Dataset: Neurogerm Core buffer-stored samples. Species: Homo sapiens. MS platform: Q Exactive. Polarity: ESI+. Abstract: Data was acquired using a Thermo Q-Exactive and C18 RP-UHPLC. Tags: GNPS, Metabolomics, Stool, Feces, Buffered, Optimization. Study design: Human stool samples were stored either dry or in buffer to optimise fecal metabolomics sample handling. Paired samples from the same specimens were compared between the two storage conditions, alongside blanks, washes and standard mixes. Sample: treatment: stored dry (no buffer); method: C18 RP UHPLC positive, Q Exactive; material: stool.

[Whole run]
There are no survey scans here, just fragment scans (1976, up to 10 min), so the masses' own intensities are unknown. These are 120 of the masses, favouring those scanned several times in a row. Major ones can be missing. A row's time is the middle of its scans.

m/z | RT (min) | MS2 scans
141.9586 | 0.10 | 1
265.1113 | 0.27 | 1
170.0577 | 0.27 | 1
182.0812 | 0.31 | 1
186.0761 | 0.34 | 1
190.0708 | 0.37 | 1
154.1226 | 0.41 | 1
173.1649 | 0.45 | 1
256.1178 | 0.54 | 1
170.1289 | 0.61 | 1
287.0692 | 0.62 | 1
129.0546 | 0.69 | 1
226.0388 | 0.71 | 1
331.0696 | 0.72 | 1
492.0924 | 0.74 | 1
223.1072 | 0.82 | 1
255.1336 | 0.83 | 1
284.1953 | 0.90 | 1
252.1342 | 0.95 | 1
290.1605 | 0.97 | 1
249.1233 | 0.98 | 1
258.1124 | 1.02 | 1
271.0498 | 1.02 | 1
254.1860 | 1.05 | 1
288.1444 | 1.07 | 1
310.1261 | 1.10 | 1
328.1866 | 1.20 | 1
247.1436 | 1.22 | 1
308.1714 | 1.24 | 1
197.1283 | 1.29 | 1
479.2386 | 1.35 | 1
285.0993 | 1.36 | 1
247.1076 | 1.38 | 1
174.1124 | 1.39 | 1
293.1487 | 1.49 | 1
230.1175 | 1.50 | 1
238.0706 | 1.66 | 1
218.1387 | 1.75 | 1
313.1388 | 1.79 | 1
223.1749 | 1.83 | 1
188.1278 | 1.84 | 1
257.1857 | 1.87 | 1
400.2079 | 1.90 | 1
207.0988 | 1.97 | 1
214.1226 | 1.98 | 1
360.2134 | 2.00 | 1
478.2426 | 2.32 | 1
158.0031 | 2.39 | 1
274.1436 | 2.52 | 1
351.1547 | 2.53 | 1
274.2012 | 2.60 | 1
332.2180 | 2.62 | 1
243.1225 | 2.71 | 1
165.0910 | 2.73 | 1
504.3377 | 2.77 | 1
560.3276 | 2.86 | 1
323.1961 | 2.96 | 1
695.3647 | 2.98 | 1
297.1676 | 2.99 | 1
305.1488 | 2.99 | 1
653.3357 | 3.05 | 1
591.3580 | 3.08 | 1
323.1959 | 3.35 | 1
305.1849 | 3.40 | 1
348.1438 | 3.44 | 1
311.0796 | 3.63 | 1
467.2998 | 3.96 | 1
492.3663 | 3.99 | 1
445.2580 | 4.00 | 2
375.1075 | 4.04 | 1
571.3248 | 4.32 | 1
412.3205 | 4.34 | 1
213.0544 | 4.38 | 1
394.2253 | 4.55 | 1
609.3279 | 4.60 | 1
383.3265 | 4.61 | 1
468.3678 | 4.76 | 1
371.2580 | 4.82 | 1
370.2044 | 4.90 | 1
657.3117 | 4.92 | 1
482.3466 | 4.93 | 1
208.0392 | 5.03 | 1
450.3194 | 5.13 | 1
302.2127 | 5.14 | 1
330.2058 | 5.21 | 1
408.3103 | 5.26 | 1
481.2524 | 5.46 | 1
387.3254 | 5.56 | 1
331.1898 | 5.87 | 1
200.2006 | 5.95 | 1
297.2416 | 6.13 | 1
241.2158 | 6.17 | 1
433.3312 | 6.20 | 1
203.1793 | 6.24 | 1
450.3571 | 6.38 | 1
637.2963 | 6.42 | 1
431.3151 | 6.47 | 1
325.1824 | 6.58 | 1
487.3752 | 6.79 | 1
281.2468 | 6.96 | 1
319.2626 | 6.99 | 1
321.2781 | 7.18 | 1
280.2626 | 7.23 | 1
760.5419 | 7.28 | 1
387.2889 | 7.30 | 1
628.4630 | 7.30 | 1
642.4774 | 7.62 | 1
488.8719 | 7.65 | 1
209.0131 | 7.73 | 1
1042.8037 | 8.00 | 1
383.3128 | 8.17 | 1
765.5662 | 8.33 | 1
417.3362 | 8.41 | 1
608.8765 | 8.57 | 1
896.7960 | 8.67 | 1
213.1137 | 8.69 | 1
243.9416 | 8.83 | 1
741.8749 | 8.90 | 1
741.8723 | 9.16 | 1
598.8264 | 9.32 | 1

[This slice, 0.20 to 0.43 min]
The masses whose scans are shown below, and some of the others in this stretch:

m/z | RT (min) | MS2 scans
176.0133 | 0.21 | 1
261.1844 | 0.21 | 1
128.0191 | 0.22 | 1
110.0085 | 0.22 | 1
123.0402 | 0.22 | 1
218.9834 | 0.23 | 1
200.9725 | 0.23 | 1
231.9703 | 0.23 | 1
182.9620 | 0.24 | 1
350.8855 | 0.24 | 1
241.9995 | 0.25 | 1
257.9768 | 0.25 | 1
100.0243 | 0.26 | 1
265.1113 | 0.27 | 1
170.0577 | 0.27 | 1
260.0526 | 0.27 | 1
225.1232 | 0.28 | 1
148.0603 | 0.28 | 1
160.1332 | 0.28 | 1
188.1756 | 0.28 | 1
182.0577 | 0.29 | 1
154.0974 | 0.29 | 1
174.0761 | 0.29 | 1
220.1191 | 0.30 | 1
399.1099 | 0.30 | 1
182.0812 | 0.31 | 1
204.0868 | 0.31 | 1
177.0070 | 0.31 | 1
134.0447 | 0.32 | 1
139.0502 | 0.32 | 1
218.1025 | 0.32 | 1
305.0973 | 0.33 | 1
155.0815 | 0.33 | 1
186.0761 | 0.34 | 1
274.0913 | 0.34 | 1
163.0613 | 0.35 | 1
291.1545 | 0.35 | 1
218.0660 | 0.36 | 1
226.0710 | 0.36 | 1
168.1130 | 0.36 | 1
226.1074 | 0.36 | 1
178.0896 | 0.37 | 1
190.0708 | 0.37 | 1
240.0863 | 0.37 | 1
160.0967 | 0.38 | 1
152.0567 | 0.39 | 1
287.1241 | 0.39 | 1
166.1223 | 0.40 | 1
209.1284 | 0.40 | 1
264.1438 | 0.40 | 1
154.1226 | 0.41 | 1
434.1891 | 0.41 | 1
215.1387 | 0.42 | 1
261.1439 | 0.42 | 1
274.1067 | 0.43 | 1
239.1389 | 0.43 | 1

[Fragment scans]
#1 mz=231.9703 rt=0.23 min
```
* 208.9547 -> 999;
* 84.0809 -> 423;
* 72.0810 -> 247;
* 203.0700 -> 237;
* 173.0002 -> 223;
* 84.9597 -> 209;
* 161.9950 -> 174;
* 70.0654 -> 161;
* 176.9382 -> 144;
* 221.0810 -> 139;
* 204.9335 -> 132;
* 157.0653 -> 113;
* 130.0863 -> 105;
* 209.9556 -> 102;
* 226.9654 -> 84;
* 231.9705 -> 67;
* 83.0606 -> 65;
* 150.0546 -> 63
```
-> Unassigned.

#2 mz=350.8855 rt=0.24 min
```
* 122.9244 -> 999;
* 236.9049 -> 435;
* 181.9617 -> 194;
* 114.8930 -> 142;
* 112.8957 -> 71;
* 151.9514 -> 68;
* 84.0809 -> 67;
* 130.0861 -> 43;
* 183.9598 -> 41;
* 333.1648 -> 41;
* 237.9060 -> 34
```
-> Likely inorganic or metal-containing ion.

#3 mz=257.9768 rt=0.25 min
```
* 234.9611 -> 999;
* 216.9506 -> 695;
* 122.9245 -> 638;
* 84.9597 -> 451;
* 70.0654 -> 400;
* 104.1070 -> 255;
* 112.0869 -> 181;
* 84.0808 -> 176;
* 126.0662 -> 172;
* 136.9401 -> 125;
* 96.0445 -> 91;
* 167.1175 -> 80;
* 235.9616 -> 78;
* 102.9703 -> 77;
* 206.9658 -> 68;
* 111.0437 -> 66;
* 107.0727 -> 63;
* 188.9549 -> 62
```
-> Likely inorganic or metal-containing ion.

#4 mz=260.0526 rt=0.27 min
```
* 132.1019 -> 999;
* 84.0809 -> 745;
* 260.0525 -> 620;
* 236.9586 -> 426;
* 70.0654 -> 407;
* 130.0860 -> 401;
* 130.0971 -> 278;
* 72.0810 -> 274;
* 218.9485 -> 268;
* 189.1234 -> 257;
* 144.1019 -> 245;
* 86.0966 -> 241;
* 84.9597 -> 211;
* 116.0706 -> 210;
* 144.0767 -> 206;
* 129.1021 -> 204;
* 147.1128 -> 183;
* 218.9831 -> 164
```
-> Best ion formula, uncertain: C6H15NO8P+. The call may need more than this one scan.
Fragment ions: m/z 70.0654 C4H8N+; m/z 72.0810 C4H10N+; m/z 84.0809 C5H10N+; m/z 86.0966 C5H12N+; m/z 116.0706 C5H10NO2+; m/z 130.0860 C6H12NO2+; m/z 260.0525 C6H15NO8P+ (precursor)
Chance of each structure for C6H14NO8P [M+H]+: glycero-3-phosphoserine, NC(COP(=O)(O)OCC(O)CO)C(=O)O: 0.46; not listed: 0.54

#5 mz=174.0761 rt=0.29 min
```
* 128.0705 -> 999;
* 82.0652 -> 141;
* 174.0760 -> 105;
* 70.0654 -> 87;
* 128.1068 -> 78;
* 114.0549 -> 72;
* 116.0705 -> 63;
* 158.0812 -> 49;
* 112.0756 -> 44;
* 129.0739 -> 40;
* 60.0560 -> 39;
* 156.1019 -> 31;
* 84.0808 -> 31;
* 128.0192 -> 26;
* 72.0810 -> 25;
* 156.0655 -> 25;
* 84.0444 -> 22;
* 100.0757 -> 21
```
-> Likely formula C7H11NO4 ([M+H]+, ion C7H12NO4+). Likely class: Carboxylic acids and derivatives.
Fragment ions: m/z 70.0654 C4H8N+; m/z 82.0652 C5H8N+ (loss of C2H4O4); m/z 112.0756 C6H10NO+ (loss of CH2O3); m/z 114.0549 C5H8NO2+ (loss of C2H4O2); m/z 116.0705 C5H10NO2+ (loss of C2H2O2); m/z 128.0705 C6H10NO2+ (loss of CH2O2); m/z 174.0760 C7H12NO4+ (precursor)
Chance of each structure for C7H11NO4 [M+H]+: 2,6-Piperidinedicarboxylic acid, O=C(O)C1CCCC(C(=O)O)N1: 0.14; not listed: 0.86

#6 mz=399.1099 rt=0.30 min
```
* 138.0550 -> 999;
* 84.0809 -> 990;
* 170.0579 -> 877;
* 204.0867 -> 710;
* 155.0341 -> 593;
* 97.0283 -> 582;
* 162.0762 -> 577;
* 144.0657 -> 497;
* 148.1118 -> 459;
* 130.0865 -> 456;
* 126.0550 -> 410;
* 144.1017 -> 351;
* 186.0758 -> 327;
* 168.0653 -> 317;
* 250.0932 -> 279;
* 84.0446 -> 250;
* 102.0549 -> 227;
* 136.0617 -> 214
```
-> Formula candidates: C20H20N2O5P+ 0.55. If right, neutral C20H19N2O5P, [M+H]+. Under C20H20N2O5P+: fragments: 148.1118 C10H14N+, 138.0550 C7H8NO2+, 130.0865 C6H12NO2+, 126.0550 C6H8NO2+, 102.0549 C4H8NO2+, 97.0283 C5H5O2+, 84.0809 C5H10N+, 84.0446 C4H6NO+.

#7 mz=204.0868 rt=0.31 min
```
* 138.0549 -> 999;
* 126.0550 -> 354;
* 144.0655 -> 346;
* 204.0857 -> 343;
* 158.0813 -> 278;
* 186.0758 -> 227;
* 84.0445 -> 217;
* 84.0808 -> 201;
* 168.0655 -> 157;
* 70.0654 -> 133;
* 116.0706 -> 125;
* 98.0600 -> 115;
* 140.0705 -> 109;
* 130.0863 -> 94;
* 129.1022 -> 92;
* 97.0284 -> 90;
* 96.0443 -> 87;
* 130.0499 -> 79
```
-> Ion formula C8H14NO5+; adduct and structure open.
Fragment ions: m/z 70.0654 C4H8N+; m/z 84.0445 C4H6NO+; m/z 84.0808 C5H10N+; m/z 96.0443 C5H6NO+; m/z 97.0284 C5H5O2+; m/z 98.0600 C5H8NO+; m/z 116.0706 C5H10NO2+ (loss of C3H4O3); m/z 126.0550 C6H8NO2+ (loss of C2H6O3); m/z 130.0499 C5H8NO3+ (loss of C3H6O2); m/z 130.0863 C6H12NO2+ (loss of C2H2O3); m/z 138.0549 C7H8NO2+; m/z 140.0705 C7H10NO2+ (loss of CH2O2 + H2O); m/z 144.0655 C6H10NO3+ (loss of C2H4O2); m/z 158.0813 C7H12NO3+ (loss of CH2O2); m/z 168.0655 C8H10NO3+ (loss of 2 H2O); m/z 186.0758 C8H12NO4+ (loss of H2O); m/z 204.0857 C8H14NO5+ (precursor)

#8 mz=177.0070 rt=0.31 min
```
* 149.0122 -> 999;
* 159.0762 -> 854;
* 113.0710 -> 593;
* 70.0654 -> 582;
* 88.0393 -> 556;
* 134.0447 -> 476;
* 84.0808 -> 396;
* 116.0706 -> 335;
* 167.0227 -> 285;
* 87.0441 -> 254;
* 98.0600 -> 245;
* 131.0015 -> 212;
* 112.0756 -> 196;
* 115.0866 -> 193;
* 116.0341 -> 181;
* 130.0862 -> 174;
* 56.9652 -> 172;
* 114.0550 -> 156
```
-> Likely metal adduct ion.

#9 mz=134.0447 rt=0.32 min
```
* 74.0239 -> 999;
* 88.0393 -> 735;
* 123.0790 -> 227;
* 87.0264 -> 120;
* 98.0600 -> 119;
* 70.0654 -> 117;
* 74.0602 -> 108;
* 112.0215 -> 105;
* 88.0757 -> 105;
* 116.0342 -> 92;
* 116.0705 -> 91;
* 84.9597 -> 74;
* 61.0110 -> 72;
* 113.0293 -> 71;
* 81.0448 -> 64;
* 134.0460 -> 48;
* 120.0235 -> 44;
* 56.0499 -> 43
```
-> Likely Aspartic acid, NC(CC(=O)O)C(=O)O (C4H7NO4, [M+H]+). Likely class: Carboxylic acids and derivatives.
Fragment ions: m/z 56.0499 C3H6N+ (loss of CH2O4); m/z 74.0239 C2H4NO2+ (loss of C2H4O2); m/z 88.0393 C3H6NO2+ (loss of CH2O2); m/z 116.0342 C4H6NO3+ (loss of H2O); m/z 134.0460 C4H8NO4+ (precursor)
Chance of each structure for C4H7NO4 [M+H]+: Aspartic acid, NC(CC(=O)O)C(=O)O: 0.82; not listed: 0.18

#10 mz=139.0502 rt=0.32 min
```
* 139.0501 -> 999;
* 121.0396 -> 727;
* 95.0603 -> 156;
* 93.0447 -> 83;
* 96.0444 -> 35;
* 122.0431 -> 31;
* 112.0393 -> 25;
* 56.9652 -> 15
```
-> Neutral formula C6H6N2O2 ([M+H]+); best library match Urocanic acid, SMILES O=C(O)C=Cc1c[nH]cn1. Regioisomers cannot be ruled out by MS2. Compound class: Organoheterocyclic compounds / Azoles.
Fragment ions: m/z 93.0447 C5H5N2+ (loss of CH2O2); m/z 95.0603 C5H7N2+ (loss of CO2); m/z 121.0396 C6H5N2O+ (loss of H2O); m/z 139.0501 C6H7N2O2+ (precursor)

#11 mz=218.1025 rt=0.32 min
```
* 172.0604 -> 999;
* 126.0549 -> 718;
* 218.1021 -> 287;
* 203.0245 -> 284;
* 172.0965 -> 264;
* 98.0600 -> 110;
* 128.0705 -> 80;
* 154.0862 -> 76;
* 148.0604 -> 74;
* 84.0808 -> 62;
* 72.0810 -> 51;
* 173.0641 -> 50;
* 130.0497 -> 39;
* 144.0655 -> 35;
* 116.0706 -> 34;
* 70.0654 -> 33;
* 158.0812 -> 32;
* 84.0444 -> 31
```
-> Likely formula C9H15NO5 ([M+H]+, ion C9H16NO5+). Likely class: Carboxylic acids and derivatives.
Fragment ions: m/z 72.0810 C4H10N+; m/z 84.0808 C5H10N+; m/z 98.0600 C5H8NO+; m/z 126.0549 C6H8NO2+ (loss of C3H8O3); m/z 128.0705 C6H10NO2+ (loss of C3H6O3); m/z 148.0604 C5H10NO4+ (loss of C4H6O); m/z 154.0862 C8H12NO2+ (loss of CH2O2 + H2O); m/z 172.0604 C7H10NO4+ (loss of C2H6O); m/z 172.0965 C8H14NO3+ (loss of CH2O2); m/z 218.1021 C9H16NO5+ (precursor)
Chance of each structure for C9H15NO5 [M+H]+: CCC(C(=O)O)N1CC(O)CC1C(=O)O: 0.16; CC(O)C(C(=O)O)N1CCCC1C(=O)O (in silico): 0.04; not listed: 0.80

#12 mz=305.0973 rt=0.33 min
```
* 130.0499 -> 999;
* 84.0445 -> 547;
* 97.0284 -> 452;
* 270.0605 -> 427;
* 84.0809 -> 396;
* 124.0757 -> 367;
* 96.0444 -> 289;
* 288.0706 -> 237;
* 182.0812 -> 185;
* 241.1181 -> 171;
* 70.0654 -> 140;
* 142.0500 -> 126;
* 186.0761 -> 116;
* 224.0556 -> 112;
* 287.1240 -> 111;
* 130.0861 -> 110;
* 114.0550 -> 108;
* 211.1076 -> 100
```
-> Likely formula C11H16N2O8 ([M+H]+, ion C11H17N2O8+). Likely class: Carboxylic acids and derivatives.
Fragment ions: m/z 70.0654 C4H8N+; m/z 84.0445 C4H6NO+; m/z 84.0809 C5H10N+; m/z 96.0444 C5H6NO+; m/z 97.0284 C5H5O2+; m/z 114.0550 C5H8NO2+; m/z 124.0757 C7H10NO+; m/z 130.0499 C5H8NO3+; m/z 130.0861 C6H12NO2+; m/z 142.0500 C6H8NO3+; m/z 182.0812 C9H12NO3+; m/z 186.0761 C8H12NO4+; m/z 224.0556 C10H10NO5+; m/z 270.0605 C11H12NO7+ (loss of H2O + NH3); m/z 288.0706 C11H14NO8+ (loss of NH3)

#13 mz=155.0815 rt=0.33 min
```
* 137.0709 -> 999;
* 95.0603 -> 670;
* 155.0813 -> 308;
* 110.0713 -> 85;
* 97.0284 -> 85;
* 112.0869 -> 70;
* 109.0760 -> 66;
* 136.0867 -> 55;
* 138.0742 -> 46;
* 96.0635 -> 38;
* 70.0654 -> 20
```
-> Likely formula C7H10N2O2 ([M+H]+, ion C7H11N2O2+).
Fragment ions: m/z 95.0603 C5H7N2+ (loss of C2H4O2); m/z 97.0284 C5H5O2+ (loss of C2H6N2); m/z 109.0760 C6H9N2+ (loss of CH2O2); m/z 137.0709 C7H9N2O+ (loss of H2O); m/z 155.0813 C7H11N2O2+ (precursor)
Chance of each structure for C7H10N2O2 [M+H]+: 3-(1-methylimidazol-4-yl)propanoic acid, Cn1cnc(CCC(=O)O)c1: 0.13; not listed: 0.87

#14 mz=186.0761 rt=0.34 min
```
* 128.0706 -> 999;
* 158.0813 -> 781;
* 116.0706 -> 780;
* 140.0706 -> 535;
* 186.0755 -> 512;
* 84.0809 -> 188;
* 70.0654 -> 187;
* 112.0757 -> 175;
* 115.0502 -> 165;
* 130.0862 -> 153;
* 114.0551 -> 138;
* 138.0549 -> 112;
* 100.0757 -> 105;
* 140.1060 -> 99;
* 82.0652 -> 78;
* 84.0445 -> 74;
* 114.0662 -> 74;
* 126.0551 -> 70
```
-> Ion formula C8H12NO4+; adduct and structure open.
Fragment ions: m/z 70.0654 C4H8N+; m/z 82.0652 C5H8N+; m/z 84.0445 C4H6NO+; m/z 84.0809 C5H10N+; m/z 100.0757 C5H10NO+ (loss of C3H2O3); m/z 112.0757 C6H10NO+ (loss of C2H2O3); m/z 114.0551 C5H8NO2+ (loss of C3H4O2); m/z 116.0706 C5H10NO2+ (loss of C3H2O2); m/z 126.0551 C6H8NO2+ (loss of C2H4O2); m/z 128.0706 C6H10NO2+ (loss of C2H2O2); m/z 130.0862 C6H12NO2+ (loss of C2O2); m/z 138.0549 C7H8NO2+ (loss of CH4O2); m/z 140.0706 C7H10NO2+ (loss of CH2O2); m/z 158.0813 C7H12NO3+ (loss of CO); m/z 186.0755 C8H12NO4+ (precursor)

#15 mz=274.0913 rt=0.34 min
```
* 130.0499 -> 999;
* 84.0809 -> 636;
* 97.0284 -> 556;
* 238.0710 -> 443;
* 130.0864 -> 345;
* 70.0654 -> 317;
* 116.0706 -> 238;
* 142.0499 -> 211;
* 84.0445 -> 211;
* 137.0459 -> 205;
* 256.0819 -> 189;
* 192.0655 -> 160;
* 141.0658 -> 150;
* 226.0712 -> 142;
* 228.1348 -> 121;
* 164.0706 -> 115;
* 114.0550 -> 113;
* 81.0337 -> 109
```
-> Ion formula C11H16NO7+; adduct and structure open.
Fragment ions: m/z 70.0654 C4H8N+; m/z 81.0337 C5H5O+; m/z 84.0445 C4H6NO+; m/z 84.0809 C5H10N+; m/z 97.0284 C5H5O2+; m/z 114.0550 C5H8NO2+; m/z 116.0706 C5H10NO2+; m/z 130.0499 C5H8NO3+; m/z 130.0864 C6H12NO2+; m/z 142.0499 C6H8NO3+; m/z 164.0706 C9H10NO2+; m/z 192.0655 C10H10NO3+; m/z 226.0712 C10H12NO5+ (loss of CH4O2); m/z 238.0710 C11H12NO5+ (loss of 2 H2O); m/z 256.0819 C11H14NO6+ (loss of H2O)

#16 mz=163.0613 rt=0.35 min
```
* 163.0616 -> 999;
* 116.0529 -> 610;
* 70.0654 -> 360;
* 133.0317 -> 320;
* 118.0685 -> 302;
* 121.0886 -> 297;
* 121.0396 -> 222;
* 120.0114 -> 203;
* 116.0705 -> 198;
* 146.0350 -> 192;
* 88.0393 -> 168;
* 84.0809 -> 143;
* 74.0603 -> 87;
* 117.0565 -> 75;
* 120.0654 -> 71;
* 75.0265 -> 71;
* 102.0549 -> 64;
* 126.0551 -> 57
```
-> Best ion formula, uncertain: C7H7N4O+. The call may need more than this one scan.

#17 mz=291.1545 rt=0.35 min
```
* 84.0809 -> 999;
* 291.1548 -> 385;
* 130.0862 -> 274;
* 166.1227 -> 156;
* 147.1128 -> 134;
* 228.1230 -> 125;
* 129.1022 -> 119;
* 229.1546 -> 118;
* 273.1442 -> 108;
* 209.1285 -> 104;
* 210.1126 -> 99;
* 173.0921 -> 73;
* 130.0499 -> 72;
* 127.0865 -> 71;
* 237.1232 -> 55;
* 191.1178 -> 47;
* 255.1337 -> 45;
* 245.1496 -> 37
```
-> Likely formula C12H22N2O6 ([M+H]+, ion C12H23N2O6+). Likely class: Carboxylic acids and derivatives.
Fragment ions: m/z 84.0809 C5H10N+; m/z 127.0865 C6H11N2O+; m/z 129.1022 C6H13N2O+; m/z 130.0499 C5H8NO3+; m/z 130.0862 C6H12NO2+; m/z 147.1128 C6H15N2O2+; m/z 166.1227 C10H16NO+; m/z 173.0921 C7H13N2O3+; m/z 191.1178 C11H15N2O+; m/z 209.1285 C11H17N2O2+; m/z 210.1126 C11H16NO3+; m/z 228.1230 C11H18NO4+ (loss of CH5NO2); m/z 229.1546 C11H21N2O3+ (loss of CH2O3); m/z 237.1232 C12H17N2O3+ (loss of 3 H2O); m/z 255.1337 C12H19N2O4+ (loss of 2 H2O); m/z 273.1442 C12H21N2O5+ (loss of H2O); m/z 291.1548 C12H23N2O6+ (precursor)
Chance of each structure for C12H22N2O6 [M+H]+: CC(O)(CC(=O)O)CC(=O)NC(CCCCN)C(=O)O: 0.17; CC(O)(CC(=O)O)CC(=O)NCCCCC(N)C(=O)O (in silico): 0.06; not listed: 0.77

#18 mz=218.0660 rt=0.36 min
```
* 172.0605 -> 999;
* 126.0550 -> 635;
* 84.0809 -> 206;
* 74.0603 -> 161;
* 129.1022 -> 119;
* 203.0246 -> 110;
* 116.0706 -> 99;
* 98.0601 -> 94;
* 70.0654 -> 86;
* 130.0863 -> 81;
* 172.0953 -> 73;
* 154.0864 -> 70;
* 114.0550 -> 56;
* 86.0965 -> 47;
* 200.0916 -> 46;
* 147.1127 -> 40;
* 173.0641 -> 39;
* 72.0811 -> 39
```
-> Likely formula C8H11NO6 ([M+H]+, ion C8H12NO6+). Likely class: Carboxylic acids and derivatives.
Fragment ions: m/z 70.0654 C4H8N+; m/z 74.0603 C3H8NO+; m/z 84.0809 C5H10N+; m/z 86.0965 C5H12N+; m/z 98.0601 C5H8NO+; m/z 114.0550 C5H8NO2+; m/z 116.0706 C5H10NO2+; m/z 126.0550 C6H8NO2+ (loss of C2H4O4); m/z 130.0863 C6H12NO2+ (loss of C2O4); m/z 172.0605 C7H10NO4+ (loss of CH2O2)

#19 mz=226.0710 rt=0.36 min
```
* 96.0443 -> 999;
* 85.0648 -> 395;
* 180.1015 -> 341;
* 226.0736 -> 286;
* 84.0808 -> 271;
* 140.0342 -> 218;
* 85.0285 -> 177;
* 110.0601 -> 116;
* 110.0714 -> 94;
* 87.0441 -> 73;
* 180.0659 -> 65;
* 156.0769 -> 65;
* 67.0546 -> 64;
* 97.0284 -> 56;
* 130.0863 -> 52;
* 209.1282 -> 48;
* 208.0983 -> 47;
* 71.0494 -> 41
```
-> Likely formula C10H11NO5 ([M+H]+, ion C10H12NO5+).
Fragment ions: m/z 67.0546 C5H7+; m/z 71.0494 C4H7O+; m/z 85.0285 C4H5O2+; m/z 85.0648 C5H9O+; m/z 87.0441 C4H7O2+; m/z 96.0443 C5H6NO+; m/z 97.0284 C5H5O2+; m/z 110.0601 C6H8NO+; m/z 140.0342 C6H6NO3+ (loss of C4H6O2); m/z 180.0659 C9H10NO3+ (loss of CH2O2); m/z 226.0736 C10H12NO5+ (precursor)

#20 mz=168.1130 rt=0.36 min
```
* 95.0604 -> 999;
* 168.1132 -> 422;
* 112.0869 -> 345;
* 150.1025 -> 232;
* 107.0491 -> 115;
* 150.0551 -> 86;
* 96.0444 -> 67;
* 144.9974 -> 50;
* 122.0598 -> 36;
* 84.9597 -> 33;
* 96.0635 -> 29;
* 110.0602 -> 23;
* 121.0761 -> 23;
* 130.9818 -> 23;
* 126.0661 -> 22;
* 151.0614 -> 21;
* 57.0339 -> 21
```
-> Likely formula C8H13N3O ([M+H]+, ion C8H14N3O+). Likely class: Azoles.
Fragment ions: m/z 95.0604 C5H7N2+ (loss of C3H7NO); m/z 96.0444 C5H6NO+ (loss of C3H8N2); m/z 107.0491 C7H7O+ (loss of CH7N3); m/z 112.0869 C5H10N3+ (loss of C3H4O); m/z 150.1025 C8H12N3+ (loss of H2O); m/z 168.1132 C8H14N3O+ (precursor)
Chance of each structure for C8H13N3O [M+H]+: N-[2-(1H-imidazol-5-yl)ethyl]propanamide, CCC(=O)NCCc1cnc[nH]1 (in silico): 0.17; not listed: 0.83

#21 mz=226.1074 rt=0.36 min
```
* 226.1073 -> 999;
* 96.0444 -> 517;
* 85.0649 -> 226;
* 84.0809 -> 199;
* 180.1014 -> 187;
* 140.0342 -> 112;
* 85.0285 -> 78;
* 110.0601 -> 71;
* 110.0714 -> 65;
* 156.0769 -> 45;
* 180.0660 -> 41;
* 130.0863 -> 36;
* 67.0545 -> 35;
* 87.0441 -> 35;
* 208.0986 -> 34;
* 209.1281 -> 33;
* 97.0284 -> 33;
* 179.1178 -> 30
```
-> Ion formula C11H16NO4+; adduct and structure open.
Fragment ions: m/z 67.0545 C5H7+; m/z 84.0809 C5H10N+; m/z 85.0285 C4H5O2+; m/z 85.0649 C5H9O+; m/z 87.0441 C4H7O2+; m/z 96.0444 C5H6NO+; m/z 97.0284 C5H5O2+; m/z 110.0601 C6H8NO+; m/z 130.0863 C6H12NO2+ (loss of C5H4O2); m/z 140.0342 C6H6NO3+ (loss of C5H10O); m/z 180.0660 C9H10NO3+ (loss of C2H6O); m/z 180.1014 C10H14NO2+ (loss of CH2O2); m/z 226.1073 C11H16NO4+ (precursor)
Chance of each structure for C11H15NO4 [M+H]+: O=C(O)C1CCCN1Cc1ccc(CO)o1: 0.11; not listed: 0.89

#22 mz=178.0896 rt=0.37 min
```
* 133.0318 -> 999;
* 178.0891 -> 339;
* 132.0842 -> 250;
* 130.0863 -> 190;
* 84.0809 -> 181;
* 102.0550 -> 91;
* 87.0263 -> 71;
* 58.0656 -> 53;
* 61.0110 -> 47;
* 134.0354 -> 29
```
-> Likely formula C7H15NO2S ([M+H]+, ion C7H16NO2S+). Likely class: Carboxylic acids and derivatives.
Fragment ions: m/z 58.0656 C3H8N+; m/z 61.0110 C2H5S+; m/z 84.0809 C5H10N+ (loss of C2H6O2S); m/z 87.0263 C4H7S+ (loss of C3H9NO2); m/z 102.0550 C4H8NO2+ (loss of C3H8S); m/z 130.0863 C6H12NO2+ (loss of CH4S); m/z 132.0842 C6H14NS+ (loss of CH2O2); m/z 133.0318 C5H9O2S+ (loss of C2H7N); m/z 178.0891 C7H16NO2S+ (precursor)
Chance of each structure for C7H15NO2S [M+H]+: 2-(dimethylamino)-4-methylsulfanylbutanoic acid, CSCCC(C(=O)O)N(C)C: 0.35; 2-(ethylamino)-4-methylsulfanylbutanoic acid, CCNC(CCSC)C(=O)O: 0.06; not listed: 0.59

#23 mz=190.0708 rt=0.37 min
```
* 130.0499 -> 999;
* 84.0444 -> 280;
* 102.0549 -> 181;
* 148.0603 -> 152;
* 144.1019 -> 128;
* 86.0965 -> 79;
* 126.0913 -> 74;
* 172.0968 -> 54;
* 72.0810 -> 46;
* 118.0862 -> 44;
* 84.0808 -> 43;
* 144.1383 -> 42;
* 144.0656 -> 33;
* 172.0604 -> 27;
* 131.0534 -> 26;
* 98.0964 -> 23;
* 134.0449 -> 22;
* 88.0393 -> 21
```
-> [M+H]+, C7H11NO5, CC(=O)NC(CCC(=O)O)C(=O)O, N-acetyl-dl-glutamic acid [level 2] No standard was run, so an isomer is possible.
Fragment ions: m/z 72.0810 C4H10N+; m/z 84.0444 C4H6NO+; m/z 84.0808 C5H10N+; m/z 88.0393 C3H6NO2+; m/z 102.0549 C4H8NO2+ (loss of C3H4O3); m/z 118.0862 C5H12NO2+ (loss of C2O3); m/z 130.0499 C5H8NO3+ (piece *CC(NC(C)=O)C(=O)O); m/z 134.0449 C4H8NO4+ (loss of C3H4O); m/z 144.0656 C6H10NO3+ (loss of CH2O2); m/z 148.0603 C5H10NO4+ (loss of C2H2O); m/z 172.0604 C7H10NO4+ (loss of H2O)

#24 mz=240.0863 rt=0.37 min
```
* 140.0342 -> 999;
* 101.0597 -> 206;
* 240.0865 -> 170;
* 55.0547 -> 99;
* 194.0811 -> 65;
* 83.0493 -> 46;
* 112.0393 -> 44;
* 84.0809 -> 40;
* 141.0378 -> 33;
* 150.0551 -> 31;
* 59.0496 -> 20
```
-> Likely formula C11H13NO5 ([M+H]+, ion C11H14NO5+).
Fragment ions: m/z 55.0547 C4H7+; m/z 83.0493 C5H7O+; m/z 84.0809 C5H10N+; m/z 101.0597 C5H9O2+; m/z 112.0393 C5H6NO2+; m/z 140.0342 C6H6NO3+; m/z 194.0811 C10H12NO3+ (loss of CH2O2); m/z 240.0865 C11H14NO5+ (precursor)

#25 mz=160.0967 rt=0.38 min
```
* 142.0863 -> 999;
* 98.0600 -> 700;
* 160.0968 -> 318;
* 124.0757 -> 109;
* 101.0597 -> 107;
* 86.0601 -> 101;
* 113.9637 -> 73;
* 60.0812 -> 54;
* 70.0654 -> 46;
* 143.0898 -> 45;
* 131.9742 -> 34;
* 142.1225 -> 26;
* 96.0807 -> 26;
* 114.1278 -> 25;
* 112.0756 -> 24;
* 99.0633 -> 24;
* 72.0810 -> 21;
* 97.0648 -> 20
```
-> Ion formula C7H14NO3+; adduct and structure open. Likely class: Pyrrolidines.
Fragment ions: m/z 60.0812 C3H10N+; m/z 70.0654 C4H8N+ (loss of C3H6O3); m/z 86.0601 C4H8NO+ (loss of C3H6O2); m/z 98.0600 C5H8NO+ (loss of C2H6O2); m/z 101.0597 C5H9O2+ (loss of C2H5NO); m/z 124.0757 C7H10NO+ (loss of 2 H2O); m/z 142.0863 C7H12NO2+ (loss of H2O); m/z 160.0968 C7H14NO3+ (precursor)

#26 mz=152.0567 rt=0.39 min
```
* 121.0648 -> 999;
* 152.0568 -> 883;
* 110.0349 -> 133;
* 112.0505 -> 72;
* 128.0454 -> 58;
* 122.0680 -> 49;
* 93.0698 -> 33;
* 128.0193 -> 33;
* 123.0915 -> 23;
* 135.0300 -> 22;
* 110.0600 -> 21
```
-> Ion formula C5H6N5O+; adduct and structure open.

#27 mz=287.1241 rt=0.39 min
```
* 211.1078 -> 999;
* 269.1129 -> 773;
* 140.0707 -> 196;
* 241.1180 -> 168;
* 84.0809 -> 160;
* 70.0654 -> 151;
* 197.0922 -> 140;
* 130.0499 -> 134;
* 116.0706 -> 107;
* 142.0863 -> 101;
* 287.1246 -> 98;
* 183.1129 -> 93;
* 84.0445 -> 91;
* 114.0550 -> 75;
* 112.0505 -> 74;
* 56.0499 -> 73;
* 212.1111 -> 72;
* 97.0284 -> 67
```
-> Likely formula C12H18N2O6 ([M+H]+, ion C12H19N2O6+).
Fragment ions: m/z 56.0499 C3H6N+; m/z 70.0654 C4H8N+; m/z 84.0445 C4H6NO+; m/z 84.0809 C5H10N+; m/z 97.0284 C5H5O2+; m/z 114.0550 C5H8NO2+; m/z 116.0706 C5H10NO2+; m/z 130.0499 C5H8NO3+; m/z 140.0707 C7H10NO2+; m/z 142.0863 C7H12NO2+; m/z 183.1129 C9H15N2O2+; m/z 197.0922 C9H13N2O3+ (loss of C3H6O3); m/z 211.1078 C10H15N2O3+ (loss of C2H4O3); m/z 241.1180 C11H17N2O4+ (loss of CH2O2); m/z 269.1129 C12H17N2O5+ (loss of H2O); m/z 287.1246 C12H19N2O6+ (precursor)

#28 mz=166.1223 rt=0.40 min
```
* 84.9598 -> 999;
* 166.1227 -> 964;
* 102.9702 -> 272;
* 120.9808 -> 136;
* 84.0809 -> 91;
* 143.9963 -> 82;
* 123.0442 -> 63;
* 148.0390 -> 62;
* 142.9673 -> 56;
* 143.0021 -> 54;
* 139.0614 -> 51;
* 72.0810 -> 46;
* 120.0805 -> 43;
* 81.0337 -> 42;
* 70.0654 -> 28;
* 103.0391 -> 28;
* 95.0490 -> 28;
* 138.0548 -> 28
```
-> Best ion formula, uncertain: C10H16NO+. The call may need more than this one scan.

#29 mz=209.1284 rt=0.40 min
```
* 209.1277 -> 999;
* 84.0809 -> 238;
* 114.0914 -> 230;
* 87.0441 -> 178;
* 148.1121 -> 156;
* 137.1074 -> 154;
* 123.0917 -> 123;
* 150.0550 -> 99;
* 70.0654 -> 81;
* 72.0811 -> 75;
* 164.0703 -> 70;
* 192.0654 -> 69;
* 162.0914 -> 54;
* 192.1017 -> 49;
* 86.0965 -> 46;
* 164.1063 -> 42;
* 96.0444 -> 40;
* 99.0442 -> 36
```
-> Best ion formula, uncertain: C11H17N2O2+.
Fragment ions: m/z 70.0654 C4H8N+; m/z 72.0811 C4H10N+; m/z 84.0809 C5H10N+; m/z 86.0965 C5H12N+; m/z 87.0441 C4H7O2+; m/z 96.0444 C5H6NO+; m/z 99.0442 C5H7O2+; m/z 114.0914 C6H12NO+ (loss of C5H5NO); m/z 123.0917 C7H11N2+ (loss of C4H6O2); m/z 137.1074 C8H13N2+ (loss of C3H4O2); m/z 148.1121 C10H14N+ (loss of CH3NO2); m/z 150.0550 C8H8NO2+ (loss of C3H9N); m/z 162.0914 C10H12NO+ (loss of CH5NO); m/z 164.0703 C9H10NO2+ (loss of C2H7N); m/z 164.1063 C10H14NO+ (loss of CH3NO); m/z 192.1017 C11H14NO2+ (loss of NH3); m/z 209.1277 C11H17N2O2+ (precursor)

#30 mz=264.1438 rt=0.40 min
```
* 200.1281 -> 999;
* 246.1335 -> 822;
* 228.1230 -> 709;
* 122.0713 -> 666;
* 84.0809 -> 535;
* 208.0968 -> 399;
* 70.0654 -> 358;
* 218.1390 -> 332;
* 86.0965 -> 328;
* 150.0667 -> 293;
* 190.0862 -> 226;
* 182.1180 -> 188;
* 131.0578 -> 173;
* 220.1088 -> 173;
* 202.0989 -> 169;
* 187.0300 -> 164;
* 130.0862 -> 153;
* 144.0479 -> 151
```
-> Likely formula C11H21NO6 ([M+H]+, ion C11H22NO6+). Likely class: Carboxylic acids and derivatives.
Fragment ions: m/z 70.0654 C4H8N+; m/z 84.0809 C5H10N+; m/z 86.0965 C5H12N+; m/z 130.0862 C6H12NO2+; m/z 150.0667 C9H10O2+•; m/z 182.1180 C10H16NO2+; m/z 200.1281 C10H18NO3+ (loss of CH2O2 + H2O); m/z 218.1390 C10H20NO4+ (loss of CH2O2); m/z 228.1230 C11H18NO4+ (loss of 2 H2O); m/z 246.1335 C11H20NO5+ (loss of H2O)
Chance of each structure for C11H21NO6 [M+H]+: CC(C)CC(NCC(=O)C(O)C(O)CO)C(=O)O: 0.13; not listed: 0.87

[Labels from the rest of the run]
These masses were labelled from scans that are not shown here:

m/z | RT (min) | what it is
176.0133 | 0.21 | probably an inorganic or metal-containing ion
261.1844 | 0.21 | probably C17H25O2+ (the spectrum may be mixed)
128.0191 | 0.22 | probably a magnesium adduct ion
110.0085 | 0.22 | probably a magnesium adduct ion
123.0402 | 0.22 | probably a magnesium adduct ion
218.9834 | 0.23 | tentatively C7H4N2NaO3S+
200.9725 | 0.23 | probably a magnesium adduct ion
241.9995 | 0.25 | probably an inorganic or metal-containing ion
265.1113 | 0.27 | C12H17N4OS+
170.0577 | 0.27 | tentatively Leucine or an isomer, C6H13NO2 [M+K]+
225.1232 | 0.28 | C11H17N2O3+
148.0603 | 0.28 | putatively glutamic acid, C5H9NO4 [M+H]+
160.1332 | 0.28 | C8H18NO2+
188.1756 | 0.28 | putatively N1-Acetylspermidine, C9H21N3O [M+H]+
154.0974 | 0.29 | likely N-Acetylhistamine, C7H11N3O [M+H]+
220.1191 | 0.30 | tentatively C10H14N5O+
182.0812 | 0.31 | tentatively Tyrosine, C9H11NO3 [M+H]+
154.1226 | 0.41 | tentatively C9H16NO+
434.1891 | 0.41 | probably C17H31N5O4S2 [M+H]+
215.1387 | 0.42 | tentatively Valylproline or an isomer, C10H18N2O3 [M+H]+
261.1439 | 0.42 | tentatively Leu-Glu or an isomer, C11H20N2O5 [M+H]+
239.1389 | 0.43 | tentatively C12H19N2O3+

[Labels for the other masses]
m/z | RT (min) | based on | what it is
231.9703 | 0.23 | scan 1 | no label
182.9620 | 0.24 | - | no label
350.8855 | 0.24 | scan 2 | probably an inorganic or metal-containing ion
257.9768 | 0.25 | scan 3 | probably an inorganic or metal-containing ion
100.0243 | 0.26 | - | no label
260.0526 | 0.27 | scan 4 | tentatively C6H15NO8P+
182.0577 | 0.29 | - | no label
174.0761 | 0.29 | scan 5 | probably C7H11NO4 [M+H]+
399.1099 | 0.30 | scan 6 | no label
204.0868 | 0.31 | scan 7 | C8H14NO5+
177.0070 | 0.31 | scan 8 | probably a metal adduct ion
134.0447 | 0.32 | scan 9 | likely Aspartic acid, C4H7NO4 [M+H]+
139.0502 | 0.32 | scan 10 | putatively Urocanic acid, C6H6N2O2 [M+H]+
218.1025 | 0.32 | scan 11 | probably C9H15NO5 [M+H]+
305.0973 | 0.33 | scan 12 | probably C11H16N2O8 [M+H]+
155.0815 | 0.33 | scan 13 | probably C7H10N2O2 [M+H]+
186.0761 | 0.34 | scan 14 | C8H12NO4+
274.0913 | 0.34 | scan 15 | C11H16NO7+
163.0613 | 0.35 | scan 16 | tentatively C7H7N4O+
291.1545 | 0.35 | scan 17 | probably C12H22N2O6 [M+H]+
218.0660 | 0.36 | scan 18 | probably C8H11NO6 [M+H]+
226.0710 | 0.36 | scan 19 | probably C10H11NO5 [M+H]+
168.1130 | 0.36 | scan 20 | probably C8H13N3O [M+H]+
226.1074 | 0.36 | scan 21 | C11H16NO4+
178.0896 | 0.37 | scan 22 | probably C7H15NO2S [M+H]+
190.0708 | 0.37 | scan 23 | putatively N-acetyl-dl-glutamic acid, C7H11NO5 [M+H]+
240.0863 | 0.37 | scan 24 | probably C11H13NO5 [M+H]+
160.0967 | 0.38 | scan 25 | C7H14NO3+
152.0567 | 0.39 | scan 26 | probably C5H6N5O+
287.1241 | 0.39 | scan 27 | probably C12H18N2O6 [M+H]+
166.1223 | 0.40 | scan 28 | tentatively C10H16NO+
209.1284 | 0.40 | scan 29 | tentatively C11H17N2O2+
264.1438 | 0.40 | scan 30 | probably C11H21NO6 [M+H]+
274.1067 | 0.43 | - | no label